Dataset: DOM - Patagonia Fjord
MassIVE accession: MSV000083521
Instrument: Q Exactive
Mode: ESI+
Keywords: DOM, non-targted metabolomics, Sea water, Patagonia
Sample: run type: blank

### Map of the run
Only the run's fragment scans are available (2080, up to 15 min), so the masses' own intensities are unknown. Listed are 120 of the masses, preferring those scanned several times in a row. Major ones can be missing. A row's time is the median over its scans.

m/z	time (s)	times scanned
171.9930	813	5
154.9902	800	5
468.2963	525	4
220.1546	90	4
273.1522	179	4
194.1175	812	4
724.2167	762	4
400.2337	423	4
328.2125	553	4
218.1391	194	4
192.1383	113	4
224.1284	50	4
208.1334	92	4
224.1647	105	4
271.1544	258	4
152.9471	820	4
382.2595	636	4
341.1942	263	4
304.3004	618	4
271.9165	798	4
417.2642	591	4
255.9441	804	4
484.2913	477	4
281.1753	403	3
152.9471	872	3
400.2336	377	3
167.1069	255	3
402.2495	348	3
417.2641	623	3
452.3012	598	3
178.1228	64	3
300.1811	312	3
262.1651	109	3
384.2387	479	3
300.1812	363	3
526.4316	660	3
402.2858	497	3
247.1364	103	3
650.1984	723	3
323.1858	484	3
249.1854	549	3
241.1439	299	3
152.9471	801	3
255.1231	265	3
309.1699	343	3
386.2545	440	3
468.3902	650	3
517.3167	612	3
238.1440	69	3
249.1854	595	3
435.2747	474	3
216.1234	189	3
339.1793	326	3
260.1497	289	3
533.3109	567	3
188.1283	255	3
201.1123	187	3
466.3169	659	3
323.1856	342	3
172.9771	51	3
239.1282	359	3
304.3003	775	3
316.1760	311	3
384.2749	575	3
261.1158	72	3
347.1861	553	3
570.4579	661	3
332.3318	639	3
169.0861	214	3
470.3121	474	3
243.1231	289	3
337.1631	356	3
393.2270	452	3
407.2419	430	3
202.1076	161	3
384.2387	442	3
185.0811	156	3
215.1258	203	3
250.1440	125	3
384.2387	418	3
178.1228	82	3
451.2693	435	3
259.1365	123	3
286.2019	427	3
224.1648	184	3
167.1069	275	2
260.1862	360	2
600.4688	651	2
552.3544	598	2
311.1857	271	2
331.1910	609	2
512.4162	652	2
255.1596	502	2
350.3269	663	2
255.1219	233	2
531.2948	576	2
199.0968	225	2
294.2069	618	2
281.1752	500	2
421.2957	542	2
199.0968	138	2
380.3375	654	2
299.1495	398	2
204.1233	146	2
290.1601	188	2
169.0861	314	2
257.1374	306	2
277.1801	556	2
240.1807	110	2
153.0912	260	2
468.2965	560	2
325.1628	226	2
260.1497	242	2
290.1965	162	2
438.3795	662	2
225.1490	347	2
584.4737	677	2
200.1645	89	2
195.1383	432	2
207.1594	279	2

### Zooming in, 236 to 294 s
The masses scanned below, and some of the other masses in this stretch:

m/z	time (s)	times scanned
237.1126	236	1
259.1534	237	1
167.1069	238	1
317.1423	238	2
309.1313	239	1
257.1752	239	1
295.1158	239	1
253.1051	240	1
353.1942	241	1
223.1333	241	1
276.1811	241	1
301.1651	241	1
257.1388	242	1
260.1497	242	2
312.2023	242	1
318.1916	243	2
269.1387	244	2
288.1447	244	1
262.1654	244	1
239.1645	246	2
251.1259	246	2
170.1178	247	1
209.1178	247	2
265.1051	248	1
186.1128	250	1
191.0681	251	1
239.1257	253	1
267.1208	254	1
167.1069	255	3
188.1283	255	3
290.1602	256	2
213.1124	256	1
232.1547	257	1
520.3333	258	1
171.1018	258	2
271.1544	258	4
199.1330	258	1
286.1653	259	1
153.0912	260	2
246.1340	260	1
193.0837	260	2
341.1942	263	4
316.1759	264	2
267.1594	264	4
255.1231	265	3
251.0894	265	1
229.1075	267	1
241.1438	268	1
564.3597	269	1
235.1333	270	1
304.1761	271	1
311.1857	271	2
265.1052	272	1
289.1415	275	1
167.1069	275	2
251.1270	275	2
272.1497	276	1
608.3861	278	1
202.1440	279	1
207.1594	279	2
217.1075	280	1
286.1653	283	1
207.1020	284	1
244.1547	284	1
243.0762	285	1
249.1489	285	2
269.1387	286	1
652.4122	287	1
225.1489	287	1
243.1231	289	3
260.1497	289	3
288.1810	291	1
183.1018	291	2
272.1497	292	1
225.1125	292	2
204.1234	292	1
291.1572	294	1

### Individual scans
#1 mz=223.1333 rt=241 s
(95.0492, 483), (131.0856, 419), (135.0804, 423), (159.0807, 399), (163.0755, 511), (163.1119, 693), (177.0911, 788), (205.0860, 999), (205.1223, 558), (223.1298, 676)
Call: The ion is C13H19O3+. (p = 1.00).
Peaks:
- 95.0492 C6H7O+ loss of C7H12O2
- 131.0856 C10H11+ loss of C3H8O3
- 159.0807 C11H11O+
- 163.0755 C10H11O2+ loss of C3H8O
- 163.1119 C11H15O+ loss of C2H4O2
- 177.0911 C11H13O2+ loss of C2H6O
- 205.1223 C13H17O2+ loss of H2O

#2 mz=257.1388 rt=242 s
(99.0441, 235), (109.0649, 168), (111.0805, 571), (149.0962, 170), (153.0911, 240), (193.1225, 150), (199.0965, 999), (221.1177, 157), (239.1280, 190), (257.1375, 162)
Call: The ion is C13H21O5+. (p = 0.99).
Peaks:
- 99.0441 C5H7O2+ loss of C8H14O3
- 109.0649 C7H9O+ loss of C6H12O4
- 111.0805 C7H11O+ loss of C6H10O4
- 153.0911 C9H13O2+ loss of C4H8O3
- 193.1225 C12H17O2+ loss of CH2O2 + H2O
- 199.0965 C10H15O4+ loss of C3H6O
- 221.1177 C13H17O3+ loss of 2 H2O
- 239.1280 C13H19O4+ loss of H2O
- 257.1375 C13H21O5+ (precursor)

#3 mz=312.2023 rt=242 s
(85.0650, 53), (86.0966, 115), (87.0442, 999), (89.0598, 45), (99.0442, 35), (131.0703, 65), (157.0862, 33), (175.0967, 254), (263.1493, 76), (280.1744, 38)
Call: Ion C13H30NO7+, likely [M+NH4]+ of C13H26O7; structure open. (p = 0.94).
Peaks:
- 85.0650 C5H9O+
- 87.0442 C4H7O2+
- 89.0598 C4H9O2+
- 131.0703 C6H11O3+
- 263.1493 C12H23O6+
Structure candidates for C13H26O7 [M+NH4]+, most likely first:
- 18% COCCOCCOCCOCCOCCOC(C)=O
- 7% 2-methoxy-1,4,7,10,13,16-hexaoxacyclooctadecane, COC1COCCOCCOCCOCCOCCO1
- 3% COCCOCCOCCOCCOCCOCC=O
- 72% not listed

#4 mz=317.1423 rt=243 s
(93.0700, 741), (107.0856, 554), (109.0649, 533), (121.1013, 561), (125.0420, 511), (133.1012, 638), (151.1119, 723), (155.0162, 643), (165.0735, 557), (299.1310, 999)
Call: Tentative formulas, best first: C15H25O5S+ 0.69; C17H22N2O2P+ 0.17; C18H22ClN2O+ 0.14. If C15H25O5S+: assigned product ions: 299.1310 C15H23O4S+, 165.0735 C10H13S+, 155.0162 C7H7O2S+, 151.1119 C10H15O+, 125.0420 C7H9S+, 109.0649 C7H9O+, 107.0856 C8H11+, 93.0700 C7H9+. Mass differences fit H2O to 299.1310.

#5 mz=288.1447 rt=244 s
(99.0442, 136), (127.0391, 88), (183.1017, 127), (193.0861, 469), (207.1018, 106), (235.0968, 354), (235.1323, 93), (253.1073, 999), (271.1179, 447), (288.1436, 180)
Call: Ion C13H22NO6+, likely [M+NH4]+ of C13H18O6; structure open. (p = 1.00).
Peaks:
- 99.0442 C5H7O2+ loss of C8H15NO4
- 127.0391 C6H7O3+ loss of C7H15NO3
- 183.1017 C10H15O3+ loss of C3H7NO3
- 193.0861 C11H13O3+
- 207.1018 C12H15O3+
- 235.0968 C13H15O4+ loss of 2 H2O + NH3
- 253.1073 C13H17O5+ loss of H2O + NH3
- 271.1179 C13H19O6+ loss of NH3
- 288.1436 C13H22NO6+ (precursor)

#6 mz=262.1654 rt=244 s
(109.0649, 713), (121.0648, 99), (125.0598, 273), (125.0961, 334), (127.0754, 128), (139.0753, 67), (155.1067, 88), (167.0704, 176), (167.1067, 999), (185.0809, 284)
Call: Ion C12H24NO5+, likely [M+NH4]+ of C12H20O5; structure open. (p = 0.92).
Peaks:
- 109.0649 C7H9O+
- 121.0648 C8H9O+
- 125.0598 C7H9O2+
- 139.0753 C8H11O2+
- 155.1067 C9H15O2+ loss of C3H9NO3
- 167.0704 C9H11O3+
- 167.1067 C10H15O2+
- 185.0809 C9H13O4+

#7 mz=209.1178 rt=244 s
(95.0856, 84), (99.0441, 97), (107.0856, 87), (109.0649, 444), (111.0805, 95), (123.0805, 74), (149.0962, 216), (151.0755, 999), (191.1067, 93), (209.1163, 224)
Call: The ion is C12H17O3+. (p = 1.00).
Peaks:
- 95.0856 C7H11+ loss of C5H6O3
- 99.0441 C5H7O2+ loss of C7H10O
- 107.0856 C8H11+ loss of C4H6O3
- 109.0649 C7H9O+ loss of C5H8O2
- 111.0805 C7H11O+ loss of C5H6O2
- 151.0755 C9H11O2+ loss of C3H6O
- 191.1067 C12H15O2+ loss of H2O
- 209.1163 C12H17O3+ (precursor)

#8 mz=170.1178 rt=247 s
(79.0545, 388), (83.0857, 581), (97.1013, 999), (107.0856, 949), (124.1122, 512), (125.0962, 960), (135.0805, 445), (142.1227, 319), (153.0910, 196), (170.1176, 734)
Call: The ion is C9H16NO2+. (p = 1.00).
Peaks:
- 79.0545 C6H7+ loss of C3H9NO2
- 83.0857 C6H11+ loss of C3H5NO2
- 97.1013 C7H13+ loss of C2H3NO2
- 107.0856 C8H11+ loss of CH5NO2
- 124.1122 C8H14N+ loss of CH2O2
- 142.1227 C8H16NO+ loss of CO
- 153.0910 C9H13O2+ loss of NH3
- 170.1176 C9H16NO2+ (precursor)

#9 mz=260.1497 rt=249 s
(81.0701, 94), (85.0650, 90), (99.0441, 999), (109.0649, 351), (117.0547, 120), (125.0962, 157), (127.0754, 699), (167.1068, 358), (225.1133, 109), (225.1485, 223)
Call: Ion C12H22NO5+, likely [M+NH4]+ of C12H18O5; structure open. (p = 0.99).
Peaks:
- 81.0701 C6H9+ loss of C6H13NO5
- 85.0650 C5H9O+ loss of C7H13NO4
- 99.0441 C5H7O2+ loss of C7H15NO3
- 109.0649 C7H9O+ loss of C5H13NO4
- 117.0547 C5H9O3+ loss of C7H13NO2
- 167.1068 C10H15O2+ loss of C2H7NO3

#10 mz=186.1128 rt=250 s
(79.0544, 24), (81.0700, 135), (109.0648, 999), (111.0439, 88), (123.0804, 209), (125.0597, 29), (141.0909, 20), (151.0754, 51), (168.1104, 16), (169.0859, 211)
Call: Ion C9H16NO3+, likely [M+NH4]+ of C9H12O3; structure open. (p = 0.96).
Peaks:
- 81.0700 C6H9+ loss of C3H7NO3
- 109.0648 C7H9O+ loss of C2H7NO2
- 111.0439 C6H7O2+ loss of C3H9NO
- 151.0754 C9H11O2+ loss of H2O + NH3
- 169.0859 C9H13O3+ loss of NH3
Structure candidates for C9H12O3 [M+NH4]+, most likely first:
- 8% 3-methyl-2-(3-oxobutyl)-2H-furan-5-one, CC(=O)CCC1OC(=O)C=C1C
- 3% 3,5-dimethyl-5-(2-oxopropyl)furan-2-one, CC(=O)CC1(C)C=C(C)C(=O)O1
- 89% not listed

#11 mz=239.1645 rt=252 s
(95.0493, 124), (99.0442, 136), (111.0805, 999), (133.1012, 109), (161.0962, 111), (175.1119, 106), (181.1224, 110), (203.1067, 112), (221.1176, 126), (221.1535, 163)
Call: The ion is C14H23O3+. (p = 0.99).
Peaks:
- 95.0493 C6H7O+ loss of C8H16O2
- 99.0442 C5H7O2+ loss of C9H16O
- 111.0805 C7H11O+ loss of C7H12O2
- 161.0962 C11H13O+
- 175.1119 C12H15O+
- 181.1224 C11H17O2+ loss of C3H6O
- 221.1535 C14H21O2+ loss of H2O

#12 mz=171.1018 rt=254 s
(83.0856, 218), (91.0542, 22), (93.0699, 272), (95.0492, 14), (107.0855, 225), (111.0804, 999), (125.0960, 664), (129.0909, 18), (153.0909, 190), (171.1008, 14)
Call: Ion C9H15O3+, likely [M+H]+ of C9H14O3; structure open. (p = 0.90).
Peaks:
- 83.0856 C6H11+ loss of C3H4O3
- 93.0699 C7H9+ loss of C2H6O3
- 107.0855 C8H11+ loss of CH2O2 + H2O
- 111.0804 C7H11O+ loss of C2H4O2
- 153.0909 C9H13O2+ loss of H2O
- 171.1008 C9H15O3+ (precursor)

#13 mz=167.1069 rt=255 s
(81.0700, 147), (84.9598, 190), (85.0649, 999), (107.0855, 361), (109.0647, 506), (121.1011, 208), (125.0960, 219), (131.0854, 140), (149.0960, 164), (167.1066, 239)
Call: The ion is C10H15O2+. (p = 1.00).
Peaks:
- 81.0700 C6H9+ loss of C4H6O2
- 85.0649 C5H9O+ loss of C5H6O
- 107.0855 C8H11+ loss of C2H4O2
- 109.0647 C7H9O+ loss of C3H6O
- 131.0854 C10H11+ loss of 2 H2O
- 167.1066 C10H15O2+ (precursor)

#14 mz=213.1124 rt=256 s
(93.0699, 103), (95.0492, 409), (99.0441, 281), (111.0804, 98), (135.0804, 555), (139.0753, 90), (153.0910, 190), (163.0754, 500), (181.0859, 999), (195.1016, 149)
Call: The ion is C11H17O4+. (p = 1.00).
Peaks:
- 93.0699 C7H9+ loss of C4H8O4
- 95.0492 C6H7O+ loss of C5H10O3
- 99.0441 C5H7O2+ loss of C6H10O2
- 111.0804 C7H11O+ loss of C4H6O3
- 139.0753 C8H11O2+ loss of C3H6O2
- 153.0910 C9H13O2+ loss of C2H4O2
- 163.0754 C10H11O2+
- 181.0859 C10H13O3+ loss of CH4O
- 195.1016 C11H15O3+ loss of H2O

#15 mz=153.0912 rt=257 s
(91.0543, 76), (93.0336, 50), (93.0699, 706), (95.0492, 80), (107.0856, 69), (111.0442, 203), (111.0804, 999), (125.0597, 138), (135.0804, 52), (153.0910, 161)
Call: Appears at about the same time as scan 12, and the two masses fit one molecule, C9H14O3, as [M+H]+ there and [M+H-H2O]+ here. That would make the ion C9H13O2+.
Peaks:
- 91.0543 C7H7+ loss of C2H6O2
- 93.0336 C6H5O+ loss of C3H8O
- 93.0699 C7H9+ loss of C2H4O2
- 95.0492 C6H7O+ loss of C3H6O
- 107.0856 C8H11+ loss of CH2O2
- 111.0442 C6H7O2+ loss of C3H6
- 111.0804 C7H11O+ loss of C2H2O
- 125.0597 C7H9O2+ loss of C2H4
- 153.0910 C9H13O2+ (precursor)

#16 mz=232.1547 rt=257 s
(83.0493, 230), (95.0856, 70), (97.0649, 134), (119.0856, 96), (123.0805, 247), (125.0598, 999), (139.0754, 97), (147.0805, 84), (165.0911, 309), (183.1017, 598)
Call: The ion is C11H22NO4+. (p = 1.00).
Peaks:
- 83.0493 C5H7O+ loss of C6H15NO3
- 95.0856 C7H11+ loss of C4H11NO4
- 97.0649 C6H9O+ loss of C5H13NO3
- 119.0856 C9H11+
- 125.0598 C7H9O2+
- 139.0754 C8H11O2+
- 147.0805 C10H11O+
- 183.1017 C10H15O3+

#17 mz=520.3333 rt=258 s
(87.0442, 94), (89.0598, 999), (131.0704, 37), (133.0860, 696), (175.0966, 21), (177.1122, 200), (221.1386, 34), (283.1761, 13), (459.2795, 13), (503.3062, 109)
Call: [M+NH4]+, C22H46O12, OCCOCCOCCOCCOCCOCCOCCOCCOCCOCCOCCO, undecaethylene glycol [level 2].
Peaks:
- 87.0442 C4H7O2+
- 89.0598 C4H9O2+
- 131.0704 C6H11O3+
- 175.0966 C8H15O4+
- 177.1122 C8H17O4+
- 221.1386 C10H21O5+
- 503.3062 C22H47O12+ loss of NH3

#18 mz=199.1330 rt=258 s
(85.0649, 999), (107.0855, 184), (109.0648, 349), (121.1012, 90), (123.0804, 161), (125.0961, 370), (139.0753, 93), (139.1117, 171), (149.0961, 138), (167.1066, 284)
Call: Ion C11H19O3+, likely [M+H]+ of C11H18O3; structure open. (p = 0.86).
Peaks:
- 85.0649 C5H9O+ loss of C6H10O2
- 107.0855 C8H11+ loss of C3H8O3
- 109.0648 C7H9O+ loss of C4H10O2
- 139.0753 C8H11O2+ loss of C3H8O
- 139.1117 C9H15O+ loss of C2H4O2
- 167.1066 C10H15O2+ loss of CH4O

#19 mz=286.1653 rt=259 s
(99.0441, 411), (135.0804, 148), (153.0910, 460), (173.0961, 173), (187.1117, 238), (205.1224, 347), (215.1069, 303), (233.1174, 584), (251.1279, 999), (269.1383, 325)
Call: The ion is C14H24NO5+. (p = 1.00).
Peaks:
- 99.0441 C5H7O2+ loss of C9H17NO3
- 153.0910 C9H13O2+ loss of C5H11NO3
- 173.0961 C12H13O+
- 187.1117 C13H15O+
- 205.1224 C13H17O2+
- 215.1069 C14H15O2+
- 233.1174 C14H17O3+ loss of 2 H2O + NH3
- 251.1279 C14H19O4+ loss of H2O + NH3
- 269.1383 C14H21O5+ loss of NH3

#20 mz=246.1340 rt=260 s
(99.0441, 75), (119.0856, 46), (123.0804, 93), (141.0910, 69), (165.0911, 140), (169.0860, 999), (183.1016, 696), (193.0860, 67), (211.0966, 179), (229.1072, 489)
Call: The ion is C11H20NO5+. (p = 1.00).
Peaks:
- 99.0441 C5H7O2+ loss of C6H13NO3
- 119.0856 C9H11+
- 141.0910 C8H13O2+ loss of C3H7NO3
- 169.0860 C9H13O3+ loss of C2H7NO2
- 183.1016 C10H15O3+ loss of CH5NO2
- 193.0860 C11H13O3+ loss of 2 H2O + NH3
- 211.0966 C11H15O4+ loss of H2O + NH3
- 229.1072 C11H17O5+ loss of NH3

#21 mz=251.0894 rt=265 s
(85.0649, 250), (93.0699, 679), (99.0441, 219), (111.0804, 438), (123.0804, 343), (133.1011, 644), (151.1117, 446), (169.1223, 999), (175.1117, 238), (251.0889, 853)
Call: Ion C11H16NaO5+, likely [M+Na]+ of C11H16O5; structure open. (p = 0.88).
Peaks:
- 85.0649 C5H9O+ loss of C6H7NaO4
- 93.0699 C7H9+ loss of C4H7NaO5
- 99.0441 C5H7O2+ loss of C6H9NaO3
- 111.0804 C7H11O+ loss of C4H5NaO4
- 251.0889 C11H16NaO5+ (precursor)

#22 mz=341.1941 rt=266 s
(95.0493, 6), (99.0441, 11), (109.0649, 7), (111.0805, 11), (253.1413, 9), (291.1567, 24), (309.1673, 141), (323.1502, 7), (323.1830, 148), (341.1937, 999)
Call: Ion C16H30NaO6+, likely [M+Na]+ of C16H30O6; structure open. (p = 0.87).
Peaks:
- 95.0493 C6H7O+
- 99.0441 C5H7O2+
- 109.0649 C7H9O+
- 111.0805 C7H11O+
- 253.1413 C12H22NaO4+ loss of C4H8O2
- 309.1673 C15H26NaO5+ loss of CH4O
- 323.1830 C16H28NaO5+ loss of H2O
- 341.1937 C16H30NaO6+ (precursor)

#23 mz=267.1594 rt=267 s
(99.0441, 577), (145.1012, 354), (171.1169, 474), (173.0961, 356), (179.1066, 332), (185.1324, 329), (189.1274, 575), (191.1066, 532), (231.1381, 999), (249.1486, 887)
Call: The ion is C15H23O4+. (p = 1.00).
Peaks:
- 99.0441 C5H7O2+ loss of C10H16O2
- 171.1169 C13H15+
- 173.0961 C12H13O+
- 179.1066 C11H15O2+ loss of C4H8O2
- 185.1324 C14H17+
- 189.1274 C13H17O+ loss of C2H6O3
- 191.1066 C12H15O2+ loss of C3H8O2
- 231.1381 C15H19O2+ loss of 2 H2O
- 249.1486 C15H21O3+ loss of H2O

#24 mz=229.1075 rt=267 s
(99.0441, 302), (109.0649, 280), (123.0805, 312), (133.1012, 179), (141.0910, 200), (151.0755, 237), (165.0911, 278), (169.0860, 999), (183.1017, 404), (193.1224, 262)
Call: Appears at about the same time as scan 21, and together they fit one molecule, C11H16O5, as [M+Na]+ there and [M+H]+ here. The ion is then C11H17O5+.
Peaks:
- 99.0441 C5H7O2+ loss of C6H10O3
- 109.0649 C7H9O+ loss of C4H8O4
- 141.0910 C8H13O2+ loss of C3H4O3
- 151.0755 C9H11O2+ loss of C2H6O3
- 169.0860 C9H13O3+ loss of C2H4O2
- 183.1017 C10H15O3+ loss of CH2O2

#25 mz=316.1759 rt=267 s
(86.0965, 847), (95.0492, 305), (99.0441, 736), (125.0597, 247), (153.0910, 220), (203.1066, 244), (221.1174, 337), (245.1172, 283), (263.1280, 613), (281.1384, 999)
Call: The ion is C15H26NO6+. (p = 1.00).
Peaks:
- 95.0492 C6H7O+
- 99.0441 C5H7O2+
- 125.0597 C7H9O2+ loss of C8H17NO4
- 153.0910 C9H13O2+ loss of C6H13NO4
- 203.1066 C13H15O2+
- 221.1174 C13H17O3+
- 245.1172 C15H17O3+
- 263.1280 C15H19O4+ loss of 2 H2O + NH3
- 281.1384 C15H21O5+ loss of H2O + NH3

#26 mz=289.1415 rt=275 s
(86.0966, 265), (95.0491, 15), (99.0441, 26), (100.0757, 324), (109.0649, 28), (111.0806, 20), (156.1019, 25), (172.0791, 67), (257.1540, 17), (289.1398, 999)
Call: Low-mass fragments fit 156.1019 C8H14NO2+, 111.0806 C7H11O+, 109.0649 C7H9O+, 100.0757 C5H10NO+, 99.0441 C5H7O2+, 86.0966 C5H12N+.

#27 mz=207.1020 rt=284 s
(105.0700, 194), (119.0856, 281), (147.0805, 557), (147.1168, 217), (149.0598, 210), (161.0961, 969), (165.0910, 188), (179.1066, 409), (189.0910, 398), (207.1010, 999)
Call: The ion is C12H15O3+. (p = 1.00).
Peaks:
- 105.0700 C8H9+ loss of C4H6O3
- 119.0856 C9H11+ loss of C3H4O3
- 147.0805 C10H11O+ loss of C2H4O2
- 149.0598 C9H9O2+ loss of C3H6O
- 161.0961 C11H13O+ loss of CH2O2
- 179.1066 C11H15O2+ loss of CO
- 189.0910 C12H13O2+ loss of H2O
- 207.1010 C12H15O3+ (precursor)

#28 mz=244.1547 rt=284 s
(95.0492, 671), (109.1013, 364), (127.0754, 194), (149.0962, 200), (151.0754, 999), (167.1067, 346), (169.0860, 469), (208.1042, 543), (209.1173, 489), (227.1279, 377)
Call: Ion C12H22NO4+, likely [M+NH4]+ of C12H18O4; structure open. (p = 0.95).
Peaks:
- 95.0492 C6H7O+ loss of C6H15NO3
- 109.1013 C8H13+ loss of C4H9NO4
- 151.0754 C9H11O2+
- 167.1067 C10H15O2+ loss of C2H7NO2
- 169.0860 C9H13O3+ loss of C3H9NO
- 209.1173 C12H17O3+ loss of H2O + NH3
- 227.1279 C12H19O4+ loss of NH3

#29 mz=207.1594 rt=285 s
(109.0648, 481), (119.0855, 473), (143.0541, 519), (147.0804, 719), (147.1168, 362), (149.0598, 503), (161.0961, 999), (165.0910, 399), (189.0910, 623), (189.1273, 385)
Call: Tentative composition C10H23O4+. Much of the strong signal is not assigned to this ion.

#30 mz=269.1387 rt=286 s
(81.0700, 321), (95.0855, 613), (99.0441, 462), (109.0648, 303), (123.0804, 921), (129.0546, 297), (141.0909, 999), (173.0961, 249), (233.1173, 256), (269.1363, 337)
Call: The ion is C14H21O5+. (p = 1.00).
Peaks:
- 81.0700 C6H9+ loss of C8H12O5
- 95.0855 C7H11+ loss of C7H10O5
- 99.0441 C5H7O2+ loss of C9H14O3
- 109.0648 C7H9O+ loss of C7H12O4
- 129.0546 C6H9O3+ loss of C8H12O2
- 141.0909 C8H13O2+ loss of C6H8O3
- 173.0961 C12H13O+
- 233.1173 C14H17O3+ loss of 2 H2O
- 269.1363 C14H21O5+ (precursor)

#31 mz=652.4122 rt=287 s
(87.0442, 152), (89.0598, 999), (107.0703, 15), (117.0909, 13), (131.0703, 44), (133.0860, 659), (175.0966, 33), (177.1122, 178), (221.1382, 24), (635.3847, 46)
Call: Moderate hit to HO-PEG14-OH, C(COCCOCCOCCOCCOCCOCCOCCO)OCCOCCOCCOCCOCCOCCO; C28H58O15 as [M+NH4]+. The formula is firmer than the structure.
Peaks:
- 87.0442 C4H7O2+
- 89.0598 C4H9O2+
- 117.0909 C6H13O2+
- 131.0703 C6H11O3+
- 175.0966 C8H15O4+
- 177.1122 C8H17O4+
- 221.1382 C10H21O5+

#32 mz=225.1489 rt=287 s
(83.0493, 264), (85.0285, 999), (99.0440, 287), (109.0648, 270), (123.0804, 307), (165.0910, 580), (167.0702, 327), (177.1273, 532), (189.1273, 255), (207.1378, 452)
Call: The ion is C13H21O3+. (p = 1.00).
Peaks:
- 83.0493 C5H7O+ loss of C8H14O2
- 85.0285 C4H5O2+ loss of C9H16O
- 99.0440 C5H7O2+ loss of C8H14O
- 109.0648 C7H9O+ loss of C6H12O2
- 167.0702 C9H11O3+ loss of C4H10
- 177.1273 C12H17O+ loss of CH4O2
- 189.1273 C13H17O+ loss of 2 H2O
- 207.1378 C13H19O2+ loss of H2O

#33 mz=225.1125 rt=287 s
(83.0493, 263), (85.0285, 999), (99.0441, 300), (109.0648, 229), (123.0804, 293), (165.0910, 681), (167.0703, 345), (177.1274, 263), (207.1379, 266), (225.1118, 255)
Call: The ion is C12H17O4+. (p = 1.00).
Peaks:
- 83.0493 C5H7O+ loss of C7H10O3
- 85.0285 C4H5O2+ loss of C8H12O2
- 99.0441 C5H7O2+ loss of C7H10O2
- 109.0648 C7H9O+ loss of C5H8O3
- 167.0703 C9H11O3+ loss of C3H6O
- 225.1118 C12H17O4+ (precursor)

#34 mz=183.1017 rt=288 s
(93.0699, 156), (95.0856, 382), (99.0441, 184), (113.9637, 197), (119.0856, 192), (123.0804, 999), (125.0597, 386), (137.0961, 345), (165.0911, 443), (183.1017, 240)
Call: The ion is C10H15O3+. (p = 1.00).
Peaks:
- 93.0699 C7H9+ loss of C3H6O3
- 95.0856 C7H11+ loss of C3H4O3
- 99.0441 C5H7O2+ loss of C5H8O
- 119.0856 C9H11+ loss of CH2O2 + H2O
- 125.0597 C7H9O2+ loss of C3H6O
- 137.0961 C9H13O+ loss of CH2O2
- 183.1017 C10H15O3+ (precursor)

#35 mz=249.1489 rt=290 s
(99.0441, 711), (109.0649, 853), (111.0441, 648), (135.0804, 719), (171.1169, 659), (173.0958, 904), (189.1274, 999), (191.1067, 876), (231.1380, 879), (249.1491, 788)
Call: The ion is C15H21O3+. This scan alone may not settle the call. (p = 0.98).
Peaks:
- 99.0441 C5H7O2+ loss of C10H14O
- 109.0649 C7H9O+ loss of C8H12O2
- 111.0441 C6H7O2+ loss of C9H14O
- 171.1169 C13H15+ loss of C2H6O3
- 173.0958 C12H13O+ loss of C3H8O2
- 189.1274 C13H17O+ loss of C2H4O2
- 191.1067 C12H15O2+ loss of C3H6O
- 231.1380 C15H19O2+ loss of H2O
- 249.1491 C15H21O3+ (precursor)

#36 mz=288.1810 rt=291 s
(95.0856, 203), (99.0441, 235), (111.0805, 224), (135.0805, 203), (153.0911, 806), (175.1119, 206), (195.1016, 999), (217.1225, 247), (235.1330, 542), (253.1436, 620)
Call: The ion is C14H26NO5+. (p = 1.00).
Peaks:
- 95.0856 C7H11+ loss of C7H15NO5
- 99.0441 C5H7O2+ loss of C9H19NO3
- 111.0805 C7H11O+ loss of C7H15NO4
- 153.0911 C9H13O2+ loss of C5H13NO3
- 175.1119 C12H15O+
- 195.1016 C11H15O3+
- 217.1225 C14H17O2+
- 235.1330 C14H19O3+ loss of 2 H2O + NH3
- 253.1436 C14H21O4+ loss of H2O + NH3

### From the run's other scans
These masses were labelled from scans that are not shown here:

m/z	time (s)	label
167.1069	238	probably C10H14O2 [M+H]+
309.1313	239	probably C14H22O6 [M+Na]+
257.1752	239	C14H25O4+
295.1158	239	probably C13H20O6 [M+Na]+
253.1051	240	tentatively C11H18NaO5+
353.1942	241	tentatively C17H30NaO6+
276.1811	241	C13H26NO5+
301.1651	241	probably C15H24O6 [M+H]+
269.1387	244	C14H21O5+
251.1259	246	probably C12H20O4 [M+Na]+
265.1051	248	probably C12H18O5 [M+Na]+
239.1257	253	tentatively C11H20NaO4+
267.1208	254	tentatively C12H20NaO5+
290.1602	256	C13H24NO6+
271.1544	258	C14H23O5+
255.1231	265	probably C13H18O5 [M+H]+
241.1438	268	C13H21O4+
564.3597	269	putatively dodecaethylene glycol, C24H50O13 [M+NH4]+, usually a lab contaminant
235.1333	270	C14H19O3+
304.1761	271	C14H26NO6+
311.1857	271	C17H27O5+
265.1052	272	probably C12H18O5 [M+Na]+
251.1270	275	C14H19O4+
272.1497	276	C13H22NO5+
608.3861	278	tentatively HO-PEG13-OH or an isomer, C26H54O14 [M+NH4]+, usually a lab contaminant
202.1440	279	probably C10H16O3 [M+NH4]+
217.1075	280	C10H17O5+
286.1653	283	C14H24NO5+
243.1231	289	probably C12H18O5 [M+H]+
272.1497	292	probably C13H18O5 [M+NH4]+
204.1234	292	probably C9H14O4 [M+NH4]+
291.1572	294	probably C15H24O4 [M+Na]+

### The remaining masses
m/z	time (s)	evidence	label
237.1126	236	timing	probably [M+H-2H2O]+ of the molecule that gives 295.1158 (C13H20O6)
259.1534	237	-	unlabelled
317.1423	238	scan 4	unlabelled
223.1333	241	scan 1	C13H19O3+
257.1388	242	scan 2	C13H21O5+
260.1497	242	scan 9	probably C12H18O5 [M+NH4]+
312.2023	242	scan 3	probably C13H26O7 [M+NH4]+
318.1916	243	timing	probably [M+NH4]+ of the molecule that gives 301.1651 (C15H24O6)
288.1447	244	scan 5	probably C13H18O6 [M+NH4]+
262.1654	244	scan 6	probably C12H20O5 [M+NH4]+
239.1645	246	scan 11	C14H23O3+
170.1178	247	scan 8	C9H16NO2+
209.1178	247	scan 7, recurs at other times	C12H17O3+ (perhaps background, or a peak's tail)
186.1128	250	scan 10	probably C9H12O3 [M+NH4]+
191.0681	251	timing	probably [M+Na]+ of the molecule that gives 186.1128 (C9H12O3)
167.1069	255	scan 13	C10H15O2+
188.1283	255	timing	probably [M+NH4]+ of the molecule that gives 171.1018 (C9H14O3)
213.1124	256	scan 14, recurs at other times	C11H17O4+ (perhaps background, or a peak's tail)
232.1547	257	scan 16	C11H22NO4+
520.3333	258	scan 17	putatively undecaethylene glycol, C22H46O12 [M+NH4]+, usually a lab contaminant
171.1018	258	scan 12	probably C9H14O3 [M+H]+
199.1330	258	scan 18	probably C11H18O3 [M+H]+
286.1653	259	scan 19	C14H24NO5+
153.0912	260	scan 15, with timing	probably [M+H-H2O]+ of the molecule that gives 171.1018 (C9H14O3)
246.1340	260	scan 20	C11H20NO5+
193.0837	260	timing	probably [M+Na]+ of the molecule that gives 171.1018 (C9H14O3)
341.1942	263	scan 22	probably C16H30O6 [M+Na]+
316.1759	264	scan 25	C15H26NO6+
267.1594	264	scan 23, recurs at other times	C15H23O4+ (perhaps background, or a peak's tail)
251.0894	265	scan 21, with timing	probably [M+Na]+ of the molecule that gives 229.1075 (C11H16O5)
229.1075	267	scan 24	probably C11H16O5 [M+H]+
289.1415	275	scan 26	unlabelled
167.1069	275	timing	probably [M+H-H2O]+ of the molecule that gives 202.1440 (C10H16O3)
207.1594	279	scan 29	tentatively C10H23O4+ (the spectrum may be mixed)
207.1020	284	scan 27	C12H15O3+
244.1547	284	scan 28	probably C12H18O4 [M+NH4]+
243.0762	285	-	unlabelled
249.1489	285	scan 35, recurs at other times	probably C15H21O3+ (perhaps background, or a peak's tail)
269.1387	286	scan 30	C14H21O5+
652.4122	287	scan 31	tentatively HO-PEG14-OH or an isomer, C28H58O15 [M+NH4]+, usually a lab contaminant
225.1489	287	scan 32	C13H21O3+
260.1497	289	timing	probably [M+NH4]+ of the molecule that gives 243.1231 (C12H18O5)
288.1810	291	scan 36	C14H26NO5+
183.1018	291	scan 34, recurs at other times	C10H15O3+ (perhaps background, or a peak's tail)
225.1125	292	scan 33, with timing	probably [M+H-H2O]+ of the molecule that gives 243.1231 (C12H18O5)

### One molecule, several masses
- At 239 s, 2 masses probably come from one molecule, C13H20O6: 295.1158 [M+Na]+ and 237.1126 [M+H-2H2O]+.
- At 241 s, 2 masses probably come from one molecule, C15H24O6: 301.1651 [M+H]+ and 318.1916 [M+NH4]+.
- At 250 s, 2 masses probably come from one molecule, C9H12O3: 186.1128 [M+NH4]+ and 191.0681 [M+Na]+.
- At 258 s, 4 masses probably come from one molecule, C9H14O3: 171.1018 [M+H]+, 193.0837 [M+Na]+, 188.1283 [M+NH4]+ and 153.0912 [M+H-H2O]+.
- At 267 s, 2 masses probably come from one molecule, C11H16O5: 229.1075 [M+H]+ and 251.0894 [M+Na]+.
- At 279 s, 2 masses probably come from one molecule, C10H16O3: 202.1440 [M+NH4]+ and 167.1069 [M+H-H2O]+.
- At 289 s, 3 masses probably come from one molecule, C12H18O5: 243.1231 [M+H]+, 260.1497 [M+NH4]+ and 225.1125 [M+H-H2O]+.